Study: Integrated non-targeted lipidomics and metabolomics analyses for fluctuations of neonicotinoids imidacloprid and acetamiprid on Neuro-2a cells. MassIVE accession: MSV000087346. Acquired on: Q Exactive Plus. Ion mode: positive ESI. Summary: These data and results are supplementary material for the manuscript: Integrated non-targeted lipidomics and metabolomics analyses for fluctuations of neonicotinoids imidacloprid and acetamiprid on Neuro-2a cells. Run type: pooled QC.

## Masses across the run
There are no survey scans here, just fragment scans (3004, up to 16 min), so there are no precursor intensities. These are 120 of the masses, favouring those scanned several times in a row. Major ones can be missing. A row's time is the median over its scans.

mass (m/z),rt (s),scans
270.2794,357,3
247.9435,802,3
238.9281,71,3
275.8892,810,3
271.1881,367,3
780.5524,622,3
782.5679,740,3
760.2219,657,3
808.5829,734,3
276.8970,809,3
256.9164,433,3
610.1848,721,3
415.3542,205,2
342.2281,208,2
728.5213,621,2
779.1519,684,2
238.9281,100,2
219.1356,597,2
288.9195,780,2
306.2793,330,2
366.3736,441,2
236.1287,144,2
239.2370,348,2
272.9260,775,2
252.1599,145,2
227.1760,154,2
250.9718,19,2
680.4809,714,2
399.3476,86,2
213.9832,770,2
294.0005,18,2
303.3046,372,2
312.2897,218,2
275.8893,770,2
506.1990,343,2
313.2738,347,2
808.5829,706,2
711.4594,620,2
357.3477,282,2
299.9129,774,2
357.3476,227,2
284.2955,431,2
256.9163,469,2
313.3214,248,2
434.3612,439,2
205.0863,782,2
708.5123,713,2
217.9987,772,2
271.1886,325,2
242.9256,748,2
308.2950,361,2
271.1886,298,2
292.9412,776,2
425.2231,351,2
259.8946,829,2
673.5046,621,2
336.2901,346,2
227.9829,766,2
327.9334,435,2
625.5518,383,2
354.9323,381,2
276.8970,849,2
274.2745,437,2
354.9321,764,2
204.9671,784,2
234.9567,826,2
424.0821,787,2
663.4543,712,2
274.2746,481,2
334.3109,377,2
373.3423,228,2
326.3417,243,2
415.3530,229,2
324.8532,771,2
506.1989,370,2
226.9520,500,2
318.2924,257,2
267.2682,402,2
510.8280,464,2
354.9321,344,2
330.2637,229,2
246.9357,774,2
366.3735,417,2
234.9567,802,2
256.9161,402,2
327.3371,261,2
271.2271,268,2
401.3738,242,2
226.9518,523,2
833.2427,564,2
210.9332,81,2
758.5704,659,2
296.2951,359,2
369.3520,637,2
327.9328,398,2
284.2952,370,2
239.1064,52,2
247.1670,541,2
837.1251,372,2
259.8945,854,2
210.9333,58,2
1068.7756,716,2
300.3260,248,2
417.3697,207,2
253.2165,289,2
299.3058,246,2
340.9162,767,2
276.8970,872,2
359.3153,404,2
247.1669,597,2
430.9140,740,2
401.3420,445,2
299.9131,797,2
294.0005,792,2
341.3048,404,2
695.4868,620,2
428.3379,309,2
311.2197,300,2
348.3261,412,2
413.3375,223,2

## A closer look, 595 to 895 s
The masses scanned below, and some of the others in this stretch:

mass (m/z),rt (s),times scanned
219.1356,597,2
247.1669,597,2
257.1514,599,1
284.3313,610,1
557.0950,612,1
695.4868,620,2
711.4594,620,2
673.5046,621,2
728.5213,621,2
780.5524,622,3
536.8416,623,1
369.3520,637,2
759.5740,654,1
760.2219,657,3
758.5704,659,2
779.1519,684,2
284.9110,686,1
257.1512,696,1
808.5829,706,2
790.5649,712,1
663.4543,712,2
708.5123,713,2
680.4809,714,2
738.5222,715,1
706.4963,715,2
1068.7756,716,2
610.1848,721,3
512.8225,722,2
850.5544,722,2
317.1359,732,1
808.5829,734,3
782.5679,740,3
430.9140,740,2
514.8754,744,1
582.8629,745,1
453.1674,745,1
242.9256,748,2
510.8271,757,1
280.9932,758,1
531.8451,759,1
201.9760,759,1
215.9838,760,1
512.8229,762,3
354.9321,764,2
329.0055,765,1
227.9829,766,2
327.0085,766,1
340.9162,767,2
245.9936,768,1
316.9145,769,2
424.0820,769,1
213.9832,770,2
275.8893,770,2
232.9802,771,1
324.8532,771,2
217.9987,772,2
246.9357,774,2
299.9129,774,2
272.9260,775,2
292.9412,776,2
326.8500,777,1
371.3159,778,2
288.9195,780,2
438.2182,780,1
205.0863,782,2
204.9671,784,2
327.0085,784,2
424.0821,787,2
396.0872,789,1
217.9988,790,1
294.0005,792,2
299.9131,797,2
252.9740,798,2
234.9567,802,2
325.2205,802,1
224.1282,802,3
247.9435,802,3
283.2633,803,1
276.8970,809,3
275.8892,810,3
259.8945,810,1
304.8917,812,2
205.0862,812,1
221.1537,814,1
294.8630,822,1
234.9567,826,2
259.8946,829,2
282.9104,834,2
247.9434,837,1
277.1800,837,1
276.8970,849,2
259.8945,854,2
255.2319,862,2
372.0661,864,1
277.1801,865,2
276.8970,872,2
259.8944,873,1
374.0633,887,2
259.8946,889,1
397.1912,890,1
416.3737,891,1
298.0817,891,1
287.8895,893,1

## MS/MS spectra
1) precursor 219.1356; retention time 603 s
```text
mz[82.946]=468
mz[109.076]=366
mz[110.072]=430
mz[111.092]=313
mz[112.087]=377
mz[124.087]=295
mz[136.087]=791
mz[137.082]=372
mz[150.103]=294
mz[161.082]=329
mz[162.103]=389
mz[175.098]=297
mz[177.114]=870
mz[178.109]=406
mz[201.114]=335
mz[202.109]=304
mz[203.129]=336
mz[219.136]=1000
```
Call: Composition C10H15N6+; not identified further. This ion alone may not settle the call. Confidence 0.95.
Peaks: 219.136: precursor; 202.109: C10H12N5+ (loss of NH3); 178.109: C8H12N5+ (loss of C2H3N); 175.098: C9H11N4+ (loss of CH4N2); 162.103: C9H12N3+ (loss of CH3N3); 161.082: C8H9N4+ (loss of C2H6N2); 150.103: C8H12N3+ (loss of C2H3N3); 137.082: C6H9N4+ (loss of C4H6N2); 136.087: C7H10N3+ (loss of C3H5N3); 124.087: C6H10N3+ (loss of C4H5N3); 112.087: C5H10N3+ (loss of C5H5N3); 111.092: C6H11N2+ (loss of C4H4N4); 110.072: C5H8N3+ (loss of C5H7N3); 109.076: C6H9N2+ (loss of C4H6N4)

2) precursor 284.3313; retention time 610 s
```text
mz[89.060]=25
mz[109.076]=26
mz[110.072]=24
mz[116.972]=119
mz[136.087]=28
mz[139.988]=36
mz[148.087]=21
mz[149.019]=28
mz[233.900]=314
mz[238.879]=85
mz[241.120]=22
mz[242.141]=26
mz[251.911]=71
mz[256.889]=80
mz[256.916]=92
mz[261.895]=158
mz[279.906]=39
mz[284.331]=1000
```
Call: No annotation.

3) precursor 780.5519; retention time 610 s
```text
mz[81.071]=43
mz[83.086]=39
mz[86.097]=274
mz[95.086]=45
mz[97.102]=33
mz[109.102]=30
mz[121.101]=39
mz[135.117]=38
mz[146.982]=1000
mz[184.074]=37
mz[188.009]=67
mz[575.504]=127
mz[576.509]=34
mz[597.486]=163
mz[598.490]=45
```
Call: C42H80NNaO8P+; most likely C42H80NO8P as [M+Na]+. No structure assigned. Confidence 0.84. Likely class: Glycerophospholipids.
Peaks: 188.009: C4H8NNaO4P+; 146.982: C2H5NaO4P+; 95.086: C7H11+; 86.097: C5H12N+; 81.071: C6H9+

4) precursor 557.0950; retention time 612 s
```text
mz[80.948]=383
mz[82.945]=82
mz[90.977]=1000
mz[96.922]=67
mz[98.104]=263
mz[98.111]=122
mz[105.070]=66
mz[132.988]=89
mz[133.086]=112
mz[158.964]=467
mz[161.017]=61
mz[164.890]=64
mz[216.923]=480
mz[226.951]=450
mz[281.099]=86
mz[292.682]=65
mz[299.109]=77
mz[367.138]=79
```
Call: Likely inorganic or metal-containing ion. Confidence 0.80.

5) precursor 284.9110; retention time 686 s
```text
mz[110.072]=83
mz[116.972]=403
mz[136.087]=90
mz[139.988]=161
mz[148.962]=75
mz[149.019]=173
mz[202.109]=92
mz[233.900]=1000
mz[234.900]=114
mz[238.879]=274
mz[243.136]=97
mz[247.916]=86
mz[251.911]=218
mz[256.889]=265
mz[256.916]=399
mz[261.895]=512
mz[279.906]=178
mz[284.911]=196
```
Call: Neutral losses: CO to 256.916.

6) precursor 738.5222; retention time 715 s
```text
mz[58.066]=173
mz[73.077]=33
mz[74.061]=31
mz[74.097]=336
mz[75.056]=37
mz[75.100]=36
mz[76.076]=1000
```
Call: Fragments with one fitting formula: 76.076 C3H10NO+, 74.097 C4H12N+, 58.066 C3H8N+.

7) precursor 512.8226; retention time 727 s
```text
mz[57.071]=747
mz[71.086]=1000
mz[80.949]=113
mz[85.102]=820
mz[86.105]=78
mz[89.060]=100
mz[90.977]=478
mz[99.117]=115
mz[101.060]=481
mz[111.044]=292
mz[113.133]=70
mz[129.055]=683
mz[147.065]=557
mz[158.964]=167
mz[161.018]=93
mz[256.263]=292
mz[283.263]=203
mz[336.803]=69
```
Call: Fragments with one fitting formula: 113.133 C8H17+, 111.044 C6H7O2+, 101.060 C5H9O2+, 99.117 C7H15+, 89.060 C4H9O2+, 85.102 C6H13+, 71.086 C5H11+, 57.071 C4H9+.

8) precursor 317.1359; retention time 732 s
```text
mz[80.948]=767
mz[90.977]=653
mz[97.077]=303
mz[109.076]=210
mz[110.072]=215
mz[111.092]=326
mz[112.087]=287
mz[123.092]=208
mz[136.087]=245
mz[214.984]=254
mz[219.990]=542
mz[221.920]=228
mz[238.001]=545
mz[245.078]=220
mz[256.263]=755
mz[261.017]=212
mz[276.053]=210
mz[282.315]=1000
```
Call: Fragments with one fitting formula: 136.087 C7H10N3+, 123.092 C7H11N2+, 112.087 C5H10N3+, 111.092 C6H11N2+, 110.072 C5H8N3+, 109.076 C6H9N2+, 97.077 C5H9N2+. Often a marker: 110.072 (histidine immonium); isomers are possible.

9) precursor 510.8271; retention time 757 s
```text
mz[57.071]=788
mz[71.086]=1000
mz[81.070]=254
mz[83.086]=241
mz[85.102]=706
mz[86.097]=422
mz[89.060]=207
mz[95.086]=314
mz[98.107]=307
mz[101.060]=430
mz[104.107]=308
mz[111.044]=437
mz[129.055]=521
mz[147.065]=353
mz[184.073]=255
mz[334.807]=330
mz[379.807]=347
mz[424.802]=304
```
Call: Fragments with one fitting formula: 111.044 C6H7O2+, 104.107 C5H14NO+, 101.060 C5H9O2+, 95.086 C7H11+, 89.060 C4H9O2+, 86.097 C5H12N+, 85.102 C6H13+, 83.086 C6H11+, 81.070 C6H9+, 71.086 C5H11+, 57.071 C4H9+. Often a marker: 104.107 (choline), 89.060 (polyethylene glycol unit); isomers are possible.

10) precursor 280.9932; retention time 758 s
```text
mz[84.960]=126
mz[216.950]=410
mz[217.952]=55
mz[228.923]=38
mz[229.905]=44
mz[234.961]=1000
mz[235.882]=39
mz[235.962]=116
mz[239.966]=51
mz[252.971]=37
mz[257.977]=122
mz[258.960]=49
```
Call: Likely inorganic or metal-containing ion. Confidence 0.80.

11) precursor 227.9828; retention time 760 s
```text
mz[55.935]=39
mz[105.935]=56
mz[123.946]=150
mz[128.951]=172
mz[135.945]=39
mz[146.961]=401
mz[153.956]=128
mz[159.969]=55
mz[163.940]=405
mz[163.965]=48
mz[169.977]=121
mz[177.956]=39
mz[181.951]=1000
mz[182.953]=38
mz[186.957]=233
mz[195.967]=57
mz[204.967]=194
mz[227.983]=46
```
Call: Likely inorganic or metal-containing ion. Confidence 0.80.

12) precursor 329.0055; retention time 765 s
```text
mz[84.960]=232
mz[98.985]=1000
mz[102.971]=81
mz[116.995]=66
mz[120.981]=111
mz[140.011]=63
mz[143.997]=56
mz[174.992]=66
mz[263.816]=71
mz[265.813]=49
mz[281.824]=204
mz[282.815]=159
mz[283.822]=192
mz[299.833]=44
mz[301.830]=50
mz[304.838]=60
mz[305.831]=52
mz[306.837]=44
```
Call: Tentative composition C9H19Cl3O4P+. The selected precursor is its M+2 isotope peak. Confidence 0.67.

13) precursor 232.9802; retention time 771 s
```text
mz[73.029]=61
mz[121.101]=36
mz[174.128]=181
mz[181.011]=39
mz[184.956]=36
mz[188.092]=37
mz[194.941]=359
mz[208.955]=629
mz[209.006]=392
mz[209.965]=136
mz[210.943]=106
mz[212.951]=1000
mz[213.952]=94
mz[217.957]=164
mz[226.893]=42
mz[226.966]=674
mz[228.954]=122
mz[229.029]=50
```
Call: Not annotated.

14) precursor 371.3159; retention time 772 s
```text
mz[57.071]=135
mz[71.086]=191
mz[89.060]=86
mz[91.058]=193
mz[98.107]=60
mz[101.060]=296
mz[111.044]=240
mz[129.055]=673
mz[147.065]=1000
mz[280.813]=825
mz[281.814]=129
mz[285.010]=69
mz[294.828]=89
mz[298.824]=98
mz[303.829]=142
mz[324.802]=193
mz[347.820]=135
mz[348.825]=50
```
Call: Composition C22H43O4+; not identified further. Confidence 0.99.
Peaks: 147.065: C6H11O4+; 129.055: C6H9O3+; 111.044: C6H7O2+; 101.060: C5H9O2+; 71.086: C5H11+; 57.071: C4H9+

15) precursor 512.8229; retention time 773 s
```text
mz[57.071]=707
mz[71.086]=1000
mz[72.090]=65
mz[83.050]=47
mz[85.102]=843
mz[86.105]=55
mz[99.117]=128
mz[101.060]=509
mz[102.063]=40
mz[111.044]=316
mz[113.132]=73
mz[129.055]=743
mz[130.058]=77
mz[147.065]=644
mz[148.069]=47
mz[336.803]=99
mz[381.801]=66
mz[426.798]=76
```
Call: Fragments with one fitting formula: 113.132 C8H17+, 101.060 C5H9O2+, 99.117 C7H15+, 85.102 C6H13+, 71.086 C5H11+, 57.071 C4H9+.

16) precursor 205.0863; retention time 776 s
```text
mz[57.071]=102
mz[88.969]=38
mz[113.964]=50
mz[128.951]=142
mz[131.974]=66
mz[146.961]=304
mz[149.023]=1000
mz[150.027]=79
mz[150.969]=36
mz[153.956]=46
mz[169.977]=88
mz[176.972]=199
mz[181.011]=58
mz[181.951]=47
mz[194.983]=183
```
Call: Tentative composition C12H13O3+. Confidence 0.86.
Peaks: 149.023: C8H5O3+ (loss of C4H8); 57.071: C4H9+ (loss of C8H4O3)

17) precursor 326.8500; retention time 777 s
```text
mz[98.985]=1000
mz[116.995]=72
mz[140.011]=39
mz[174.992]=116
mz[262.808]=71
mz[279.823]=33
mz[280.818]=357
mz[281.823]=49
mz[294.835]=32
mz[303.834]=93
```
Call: Likely inorganic or metal-containing ion. Confidence 0.65.

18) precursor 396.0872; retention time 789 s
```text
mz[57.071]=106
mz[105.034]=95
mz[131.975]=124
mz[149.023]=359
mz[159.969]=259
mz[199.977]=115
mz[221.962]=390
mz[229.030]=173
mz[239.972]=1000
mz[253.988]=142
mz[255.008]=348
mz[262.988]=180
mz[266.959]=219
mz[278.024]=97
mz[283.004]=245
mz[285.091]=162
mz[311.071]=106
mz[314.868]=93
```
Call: Fragments with one fitting formula: 57.071 C4H9+.

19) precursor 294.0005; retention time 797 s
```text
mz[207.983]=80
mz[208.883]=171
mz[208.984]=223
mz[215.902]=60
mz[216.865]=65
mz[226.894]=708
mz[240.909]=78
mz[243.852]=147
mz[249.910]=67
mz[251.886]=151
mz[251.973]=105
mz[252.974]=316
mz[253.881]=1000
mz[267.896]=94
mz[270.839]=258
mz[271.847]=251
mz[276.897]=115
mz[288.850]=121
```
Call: Likely inorganic or metal-containing ion. Confidence 0.80.

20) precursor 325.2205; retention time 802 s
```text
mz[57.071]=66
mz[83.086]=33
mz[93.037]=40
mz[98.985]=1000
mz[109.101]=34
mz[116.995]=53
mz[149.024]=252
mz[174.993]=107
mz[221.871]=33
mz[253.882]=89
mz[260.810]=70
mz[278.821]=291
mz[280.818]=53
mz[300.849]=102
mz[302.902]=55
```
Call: Tentative composition C18H30NO4+. The selected precursor is its M+1 isotope peak.

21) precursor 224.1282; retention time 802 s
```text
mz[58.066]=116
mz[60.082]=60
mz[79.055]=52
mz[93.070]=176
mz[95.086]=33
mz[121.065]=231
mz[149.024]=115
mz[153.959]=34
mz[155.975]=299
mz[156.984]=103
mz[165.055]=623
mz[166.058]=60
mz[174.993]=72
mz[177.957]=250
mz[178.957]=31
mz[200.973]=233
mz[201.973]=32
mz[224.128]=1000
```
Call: Tentative composition C12H18NO3+. Confidence 0.76.
Peaks: 224.128: precursor; 165.055: C9H9O3+ (loss of C3H9N); 121.065: C8H9O+ (loss of C4H9NO2); 95.086: C7H11+ (loss of C5H7NO3); 93.070: C7H9+ (loss of C5H9NO3); 79.055: C6H7+ (loss of C6H11NO3); 60.082: C3H10N+ (loss of C9H8O3); 58.066: C3H8N+ (loss of C9H10O3)

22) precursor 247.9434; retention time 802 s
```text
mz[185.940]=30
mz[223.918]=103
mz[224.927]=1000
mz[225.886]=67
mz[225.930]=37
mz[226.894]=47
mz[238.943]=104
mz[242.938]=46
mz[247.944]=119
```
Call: Likely inorganic or metal-containing ion. Confidence 0.80.

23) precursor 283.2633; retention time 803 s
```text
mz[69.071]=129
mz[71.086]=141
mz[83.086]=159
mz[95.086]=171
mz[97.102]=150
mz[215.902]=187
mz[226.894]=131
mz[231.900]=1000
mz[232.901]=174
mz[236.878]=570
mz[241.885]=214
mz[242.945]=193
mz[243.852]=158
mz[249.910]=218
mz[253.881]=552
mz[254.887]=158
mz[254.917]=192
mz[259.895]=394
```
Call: Tentative composition C18H35O2+. Much of the strong signal is not assigned to this ion.

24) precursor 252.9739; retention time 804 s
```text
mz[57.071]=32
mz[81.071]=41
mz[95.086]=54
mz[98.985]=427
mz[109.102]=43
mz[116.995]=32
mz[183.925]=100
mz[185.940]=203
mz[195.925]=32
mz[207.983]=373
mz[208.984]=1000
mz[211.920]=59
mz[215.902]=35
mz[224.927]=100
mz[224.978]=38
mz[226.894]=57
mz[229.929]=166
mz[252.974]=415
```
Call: Likely inorganic or metal-containing ion. Confidence 0.80.

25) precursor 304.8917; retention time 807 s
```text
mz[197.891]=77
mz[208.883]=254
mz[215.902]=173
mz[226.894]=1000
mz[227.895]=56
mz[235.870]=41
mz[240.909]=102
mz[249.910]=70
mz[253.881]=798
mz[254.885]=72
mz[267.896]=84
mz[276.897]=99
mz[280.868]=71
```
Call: Likely inorganic or metal-containing ion. Confidence 0.80.

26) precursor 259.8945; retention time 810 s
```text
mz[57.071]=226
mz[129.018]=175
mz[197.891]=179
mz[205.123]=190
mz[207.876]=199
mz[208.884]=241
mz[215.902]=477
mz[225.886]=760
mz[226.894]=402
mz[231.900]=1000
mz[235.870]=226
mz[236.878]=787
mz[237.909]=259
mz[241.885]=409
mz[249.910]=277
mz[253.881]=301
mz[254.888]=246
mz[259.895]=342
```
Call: Likely inorganic or metal-containing ion. Confidence 0.80.

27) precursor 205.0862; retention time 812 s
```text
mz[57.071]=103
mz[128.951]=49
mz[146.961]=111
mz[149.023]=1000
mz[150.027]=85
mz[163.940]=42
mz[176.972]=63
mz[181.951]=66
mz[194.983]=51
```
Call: Composition C12H13O3+; not identified further. Confidence 0.99.
Peaks: 149.023: C8H5O3+ (loss of C4H8); 57.071: C4H9+ (loss of C8H4O3)
Candidates for C12H14O4 [M+H-H2O]+, with the chance of each: Diethyl phthalate, CCOC(=O)c1ccccc1C(=O)OCC 11%; Monobutyl phthalate, CCCCOC(=O)c1ccccc1C(=O)O 7%; other 82%

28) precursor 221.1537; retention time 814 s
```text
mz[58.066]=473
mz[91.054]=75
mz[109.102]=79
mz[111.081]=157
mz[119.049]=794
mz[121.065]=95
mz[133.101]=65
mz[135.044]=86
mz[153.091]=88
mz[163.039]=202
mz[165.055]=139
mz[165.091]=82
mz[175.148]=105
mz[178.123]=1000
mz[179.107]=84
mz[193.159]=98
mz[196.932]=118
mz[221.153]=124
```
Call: C14H21O2+; most likely C14H20O2 as [M+H]+. No structure assigned. Much of the strong signal is not assigned to this ion.

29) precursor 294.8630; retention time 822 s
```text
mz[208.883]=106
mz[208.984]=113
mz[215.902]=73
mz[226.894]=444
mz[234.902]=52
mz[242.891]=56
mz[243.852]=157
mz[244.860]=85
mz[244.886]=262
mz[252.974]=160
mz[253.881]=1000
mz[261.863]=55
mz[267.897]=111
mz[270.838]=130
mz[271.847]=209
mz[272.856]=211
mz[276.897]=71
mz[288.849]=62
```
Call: Likely inorganic or metal-containing ion. Confidence 0.80.

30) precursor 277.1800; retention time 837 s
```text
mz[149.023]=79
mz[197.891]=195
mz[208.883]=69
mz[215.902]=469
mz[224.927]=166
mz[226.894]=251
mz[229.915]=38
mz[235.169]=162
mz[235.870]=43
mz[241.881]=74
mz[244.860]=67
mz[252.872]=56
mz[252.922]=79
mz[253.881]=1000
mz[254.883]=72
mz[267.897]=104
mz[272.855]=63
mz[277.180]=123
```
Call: Tentative composition C17H25O3+. Much of the strong signal is not assigned to this ion.

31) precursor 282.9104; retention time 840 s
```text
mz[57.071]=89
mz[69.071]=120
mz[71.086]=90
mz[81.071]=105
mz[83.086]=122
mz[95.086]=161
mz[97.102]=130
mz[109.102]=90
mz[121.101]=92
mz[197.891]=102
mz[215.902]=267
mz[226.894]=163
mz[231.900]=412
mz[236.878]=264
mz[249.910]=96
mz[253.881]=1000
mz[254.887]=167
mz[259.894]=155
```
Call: Likely inorganic or metal-containing ion. Confidence 0.80.

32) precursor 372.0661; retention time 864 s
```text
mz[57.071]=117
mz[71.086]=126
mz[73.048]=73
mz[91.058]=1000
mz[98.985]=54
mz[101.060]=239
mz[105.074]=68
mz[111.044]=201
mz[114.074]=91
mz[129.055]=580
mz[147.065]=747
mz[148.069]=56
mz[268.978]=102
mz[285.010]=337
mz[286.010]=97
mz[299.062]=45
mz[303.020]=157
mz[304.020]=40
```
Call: Candidate ion formulas, none certain: C15H19NO6PS+, score 0.52. Top candidate: [M+H]+ of C15H18NO6PS. If C15H19NO6PS+: fragments: 304.020 C14H11NO3PS+, 129.055 C6H9O3+, 111.044 C6H7O2+, 105.074 C5H13S+, 101.060 C5H9O2+, 98.985 H4O4P+, 91.058 C4H11S+, 71.086 C5H11+, 57.071 C4H9+.

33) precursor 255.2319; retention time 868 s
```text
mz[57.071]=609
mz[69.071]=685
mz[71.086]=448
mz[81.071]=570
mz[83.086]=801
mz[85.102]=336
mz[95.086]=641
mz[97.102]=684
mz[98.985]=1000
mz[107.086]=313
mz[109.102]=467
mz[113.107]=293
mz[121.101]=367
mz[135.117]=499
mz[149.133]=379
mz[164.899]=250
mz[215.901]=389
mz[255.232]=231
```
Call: Composition C16H31O2+; not identified further. Confidence 1.00.
Peaks: 255.232: precursor; 135.117: C10H15+; 121.101: C9H13+; 109.102: C8H13+ (loss of C8H18O2); 107.086: C8H11+; 97.102: C7H13+ (loss of C9H18O2); 95.086: C7H11+ (loss of C9H20O2); 85.102: C6H13+ (loss of C10H18O2); 83.086: C6H11+ (loss of C10H20O2); 81.071: C6H9+ (loss of C10H22O2); 71.086: C5H11+ (loss of C11H20O2); 69.071: C5H9+ (loss of C11H22O2); 57.071: C4H9+ (loss of C12H22O2)

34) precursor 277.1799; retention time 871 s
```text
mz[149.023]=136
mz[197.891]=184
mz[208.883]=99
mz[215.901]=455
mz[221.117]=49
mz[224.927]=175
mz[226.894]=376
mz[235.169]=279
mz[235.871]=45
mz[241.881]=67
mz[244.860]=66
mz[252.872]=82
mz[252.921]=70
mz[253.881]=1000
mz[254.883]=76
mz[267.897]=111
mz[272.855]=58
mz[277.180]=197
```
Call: Tentative composition C17H25O3+. Much of the strong signal is not assigned to this ion.

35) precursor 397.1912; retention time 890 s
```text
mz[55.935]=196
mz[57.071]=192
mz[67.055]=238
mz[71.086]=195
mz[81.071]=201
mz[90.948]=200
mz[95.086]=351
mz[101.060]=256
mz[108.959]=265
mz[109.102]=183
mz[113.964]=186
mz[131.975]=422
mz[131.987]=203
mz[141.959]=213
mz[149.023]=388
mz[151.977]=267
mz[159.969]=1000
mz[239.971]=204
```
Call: Fragments with one fitting formula: 109.102 C8H13+, 101.060 C5H9O2+, 95.086 C7H11+, 81.071 C6H9+, 71.086 C5H11+, 67.055 C5H7+, 57.071 C4H9+.

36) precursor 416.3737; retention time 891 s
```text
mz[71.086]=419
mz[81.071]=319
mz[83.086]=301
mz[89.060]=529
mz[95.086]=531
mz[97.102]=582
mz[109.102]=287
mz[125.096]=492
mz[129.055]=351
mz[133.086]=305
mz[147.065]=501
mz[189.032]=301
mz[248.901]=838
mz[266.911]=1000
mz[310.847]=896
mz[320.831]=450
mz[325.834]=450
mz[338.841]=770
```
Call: Tentative composition C24H50NO4+. This ion alone may not settle the call. Confidence 0.78.
Peaks: 147.065: C6H11O4+; 129.055: C6H9O3+; 125.096: C8H13O+; 109.102: C8H13+; 97.102: C7H13+; 95.086: C7H11+; 83.086: C6H11+; 81.071: C6H9+; 71.086: C5H11+

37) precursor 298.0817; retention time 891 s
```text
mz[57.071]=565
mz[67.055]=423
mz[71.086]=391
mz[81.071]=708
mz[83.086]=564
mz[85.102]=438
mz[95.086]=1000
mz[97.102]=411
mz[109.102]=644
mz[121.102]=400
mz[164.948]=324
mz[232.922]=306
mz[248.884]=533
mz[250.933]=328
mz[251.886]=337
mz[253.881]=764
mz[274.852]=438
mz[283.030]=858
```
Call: Fragments with one fitting formula: 97.102 C7H13+, 95.086 C7H11+, 85.102 C6H13+, 83.086 C6H11+, 81.071 C6H9+, 71.086 C5H11+, 67.055 C5H7+, 57.071 C4H9+.

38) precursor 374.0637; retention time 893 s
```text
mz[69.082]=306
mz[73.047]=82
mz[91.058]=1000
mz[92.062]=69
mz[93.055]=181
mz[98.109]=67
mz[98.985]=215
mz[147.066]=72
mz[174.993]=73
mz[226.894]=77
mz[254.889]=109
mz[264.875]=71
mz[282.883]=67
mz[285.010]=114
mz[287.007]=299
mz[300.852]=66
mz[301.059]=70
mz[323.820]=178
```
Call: Fragments with one fitting formula: 93.055 C3H9O3+.

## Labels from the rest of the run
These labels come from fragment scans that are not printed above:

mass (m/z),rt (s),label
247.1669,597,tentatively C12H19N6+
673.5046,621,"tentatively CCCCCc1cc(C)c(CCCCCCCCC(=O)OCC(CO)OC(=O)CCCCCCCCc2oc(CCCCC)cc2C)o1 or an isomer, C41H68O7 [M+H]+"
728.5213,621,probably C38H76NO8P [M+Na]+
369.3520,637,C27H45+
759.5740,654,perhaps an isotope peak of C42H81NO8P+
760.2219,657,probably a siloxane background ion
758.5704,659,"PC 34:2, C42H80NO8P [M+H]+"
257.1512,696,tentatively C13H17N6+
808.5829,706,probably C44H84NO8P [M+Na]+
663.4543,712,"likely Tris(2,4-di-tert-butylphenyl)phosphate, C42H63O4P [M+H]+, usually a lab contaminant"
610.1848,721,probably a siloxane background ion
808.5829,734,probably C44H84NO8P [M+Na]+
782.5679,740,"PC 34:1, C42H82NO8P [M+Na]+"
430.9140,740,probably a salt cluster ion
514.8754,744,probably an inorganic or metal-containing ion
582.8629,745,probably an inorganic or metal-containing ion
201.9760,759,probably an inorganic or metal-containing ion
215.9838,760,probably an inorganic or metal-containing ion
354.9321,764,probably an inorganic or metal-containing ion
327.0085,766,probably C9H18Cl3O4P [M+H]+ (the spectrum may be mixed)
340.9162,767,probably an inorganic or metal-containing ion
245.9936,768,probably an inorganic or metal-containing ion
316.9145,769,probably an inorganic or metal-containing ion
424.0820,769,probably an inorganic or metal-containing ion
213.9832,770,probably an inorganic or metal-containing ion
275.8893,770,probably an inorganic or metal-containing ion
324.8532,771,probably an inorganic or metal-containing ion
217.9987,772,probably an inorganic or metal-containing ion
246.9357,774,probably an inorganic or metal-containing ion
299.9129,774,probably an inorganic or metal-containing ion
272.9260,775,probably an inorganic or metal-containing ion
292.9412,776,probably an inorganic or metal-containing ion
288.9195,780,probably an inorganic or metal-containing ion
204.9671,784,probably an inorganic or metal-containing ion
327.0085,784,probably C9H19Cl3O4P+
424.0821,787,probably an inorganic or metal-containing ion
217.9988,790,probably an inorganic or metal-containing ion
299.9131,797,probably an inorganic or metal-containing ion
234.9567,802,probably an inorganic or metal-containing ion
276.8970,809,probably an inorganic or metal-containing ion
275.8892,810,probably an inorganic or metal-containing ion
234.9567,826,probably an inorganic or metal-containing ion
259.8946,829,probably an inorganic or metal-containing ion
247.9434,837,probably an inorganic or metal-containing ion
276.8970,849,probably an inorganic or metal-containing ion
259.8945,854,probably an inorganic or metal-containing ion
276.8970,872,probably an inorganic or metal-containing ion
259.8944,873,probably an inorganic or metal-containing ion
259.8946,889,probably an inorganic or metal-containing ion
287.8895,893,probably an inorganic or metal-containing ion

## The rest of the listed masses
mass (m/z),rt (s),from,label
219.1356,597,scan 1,probably C10H15N6+
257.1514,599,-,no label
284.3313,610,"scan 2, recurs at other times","no label (perhaps background, or a peak's tail)"
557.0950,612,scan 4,probably an inorganic or metal-containing ion
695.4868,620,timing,probably [M+Na]+ of the molecule that gives 673.5046 (C41H68O7)
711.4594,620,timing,probably [M+K]+ of the molecule that gives 673.5046 (C41H68O7)
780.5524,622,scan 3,probably C42H80NO8P [M+Na]+
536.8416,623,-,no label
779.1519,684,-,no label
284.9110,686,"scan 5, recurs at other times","no label (perhaps background, or a peak's tail)"
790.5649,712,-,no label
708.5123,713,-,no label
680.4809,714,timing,"probably [M+NH4]+ of the molecule that gives 663.4543 (likely Tris(2,4-di-tert-butylphenyl)phosphate), usually a lab contaminant"
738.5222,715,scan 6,no label
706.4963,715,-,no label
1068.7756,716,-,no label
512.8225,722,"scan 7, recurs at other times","no label (perhaps background, or a peak's tail)"
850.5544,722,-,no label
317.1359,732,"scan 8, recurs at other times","no label (perhaps background, or a peak's tail)"
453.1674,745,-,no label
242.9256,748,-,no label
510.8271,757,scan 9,no label
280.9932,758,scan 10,probably an inorganic or metal-containing ion
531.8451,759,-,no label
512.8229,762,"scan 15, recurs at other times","no label (perhaps background, or a peak's tail)"
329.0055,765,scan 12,perhaps an isotope peak of C9H19Cl3O4P+
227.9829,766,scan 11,probably an inorganic or metal-containing ion
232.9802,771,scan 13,no label
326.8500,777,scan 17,probably an inorganic or metal-containing ion
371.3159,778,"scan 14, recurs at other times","C22H43O4+ (perhaps background, or a peak's tail)"
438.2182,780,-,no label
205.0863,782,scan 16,tentatively C12H13O3+
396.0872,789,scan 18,no label
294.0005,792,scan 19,probably an inorganic or metal-containing ion
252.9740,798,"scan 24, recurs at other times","probably an inorganic or metal-containing ion (perhaps background, or a peak's tail)"
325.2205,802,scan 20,perhaps an isotope peak of C18H30NO4+
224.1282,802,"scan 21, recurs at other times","tentatively C12H18NO3+ (perhaps background, or a peak's tail)"
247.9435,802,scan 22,probably an inorganic or metal-containing ion
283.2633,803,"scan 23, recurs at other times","tentatively C18H35O2+ (the spectrum may be mixed) (perhaps background, or a peak's tail)"
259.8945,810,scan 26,probably an inorganic or metal-containing ion
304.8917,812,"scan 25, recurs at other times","probably an inorganic or metal-containing ion (perhaps background, or a peak's tail)"
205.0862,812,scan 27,C12H13O3+
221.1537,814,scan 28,probably C14H20O2 [M+H]+ (the spectrum may be mixed)
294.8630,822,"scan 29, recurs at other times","probably an inorganic or metal-containing ion (perhaps background, or a peak's tail)"
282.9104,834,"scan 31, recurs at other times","probably an inorganic or metal-containing ion (perhaps background, or a peak's tail)"
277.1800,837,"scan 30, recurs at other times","tentatively C17H25O3+ (the spectrum may be mixed) (perhaps background, or a peak's tail)"
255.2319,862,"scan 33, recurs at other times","C16H31O2+ (perhaps background, or a peak's tail)"
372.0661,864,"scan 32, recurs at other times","no label (perhaps background, or a peak's tail)"
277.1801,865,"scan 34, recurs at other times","tentatively C17H25O3+ (the spectrum may be mixed) (perhaps background, or a peak's tail)"
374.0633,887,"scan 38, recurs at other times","no label (perhaps background, or a peak's tail)"
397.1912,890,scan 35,no label
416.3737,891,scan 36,tentatively C24H50NO4+
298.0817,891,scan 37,no label

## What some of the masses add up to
- At 621 s, 3 masses probably come from one molecule, tentatively CCCCCc1cc(C)c(CCCCCCCCC(=O)OCC(CO)OC(=O)CCCCCCCCc2oc(CCCCC)cc2C)o1 or an isomer (C41H68O7): 673.5046 [M+H]+, 695.4868 [M+Na]+ and 711.4594 [M+K]+.
- At 712 s, 2 masses probably come from one molecule, likely Tris(2,4-di-tert-butylphenyl)phosphate (C42H63O4P), usually a lab contaminant: 663.4543 [M+H]+ and 680.4809 [M+NH4]+.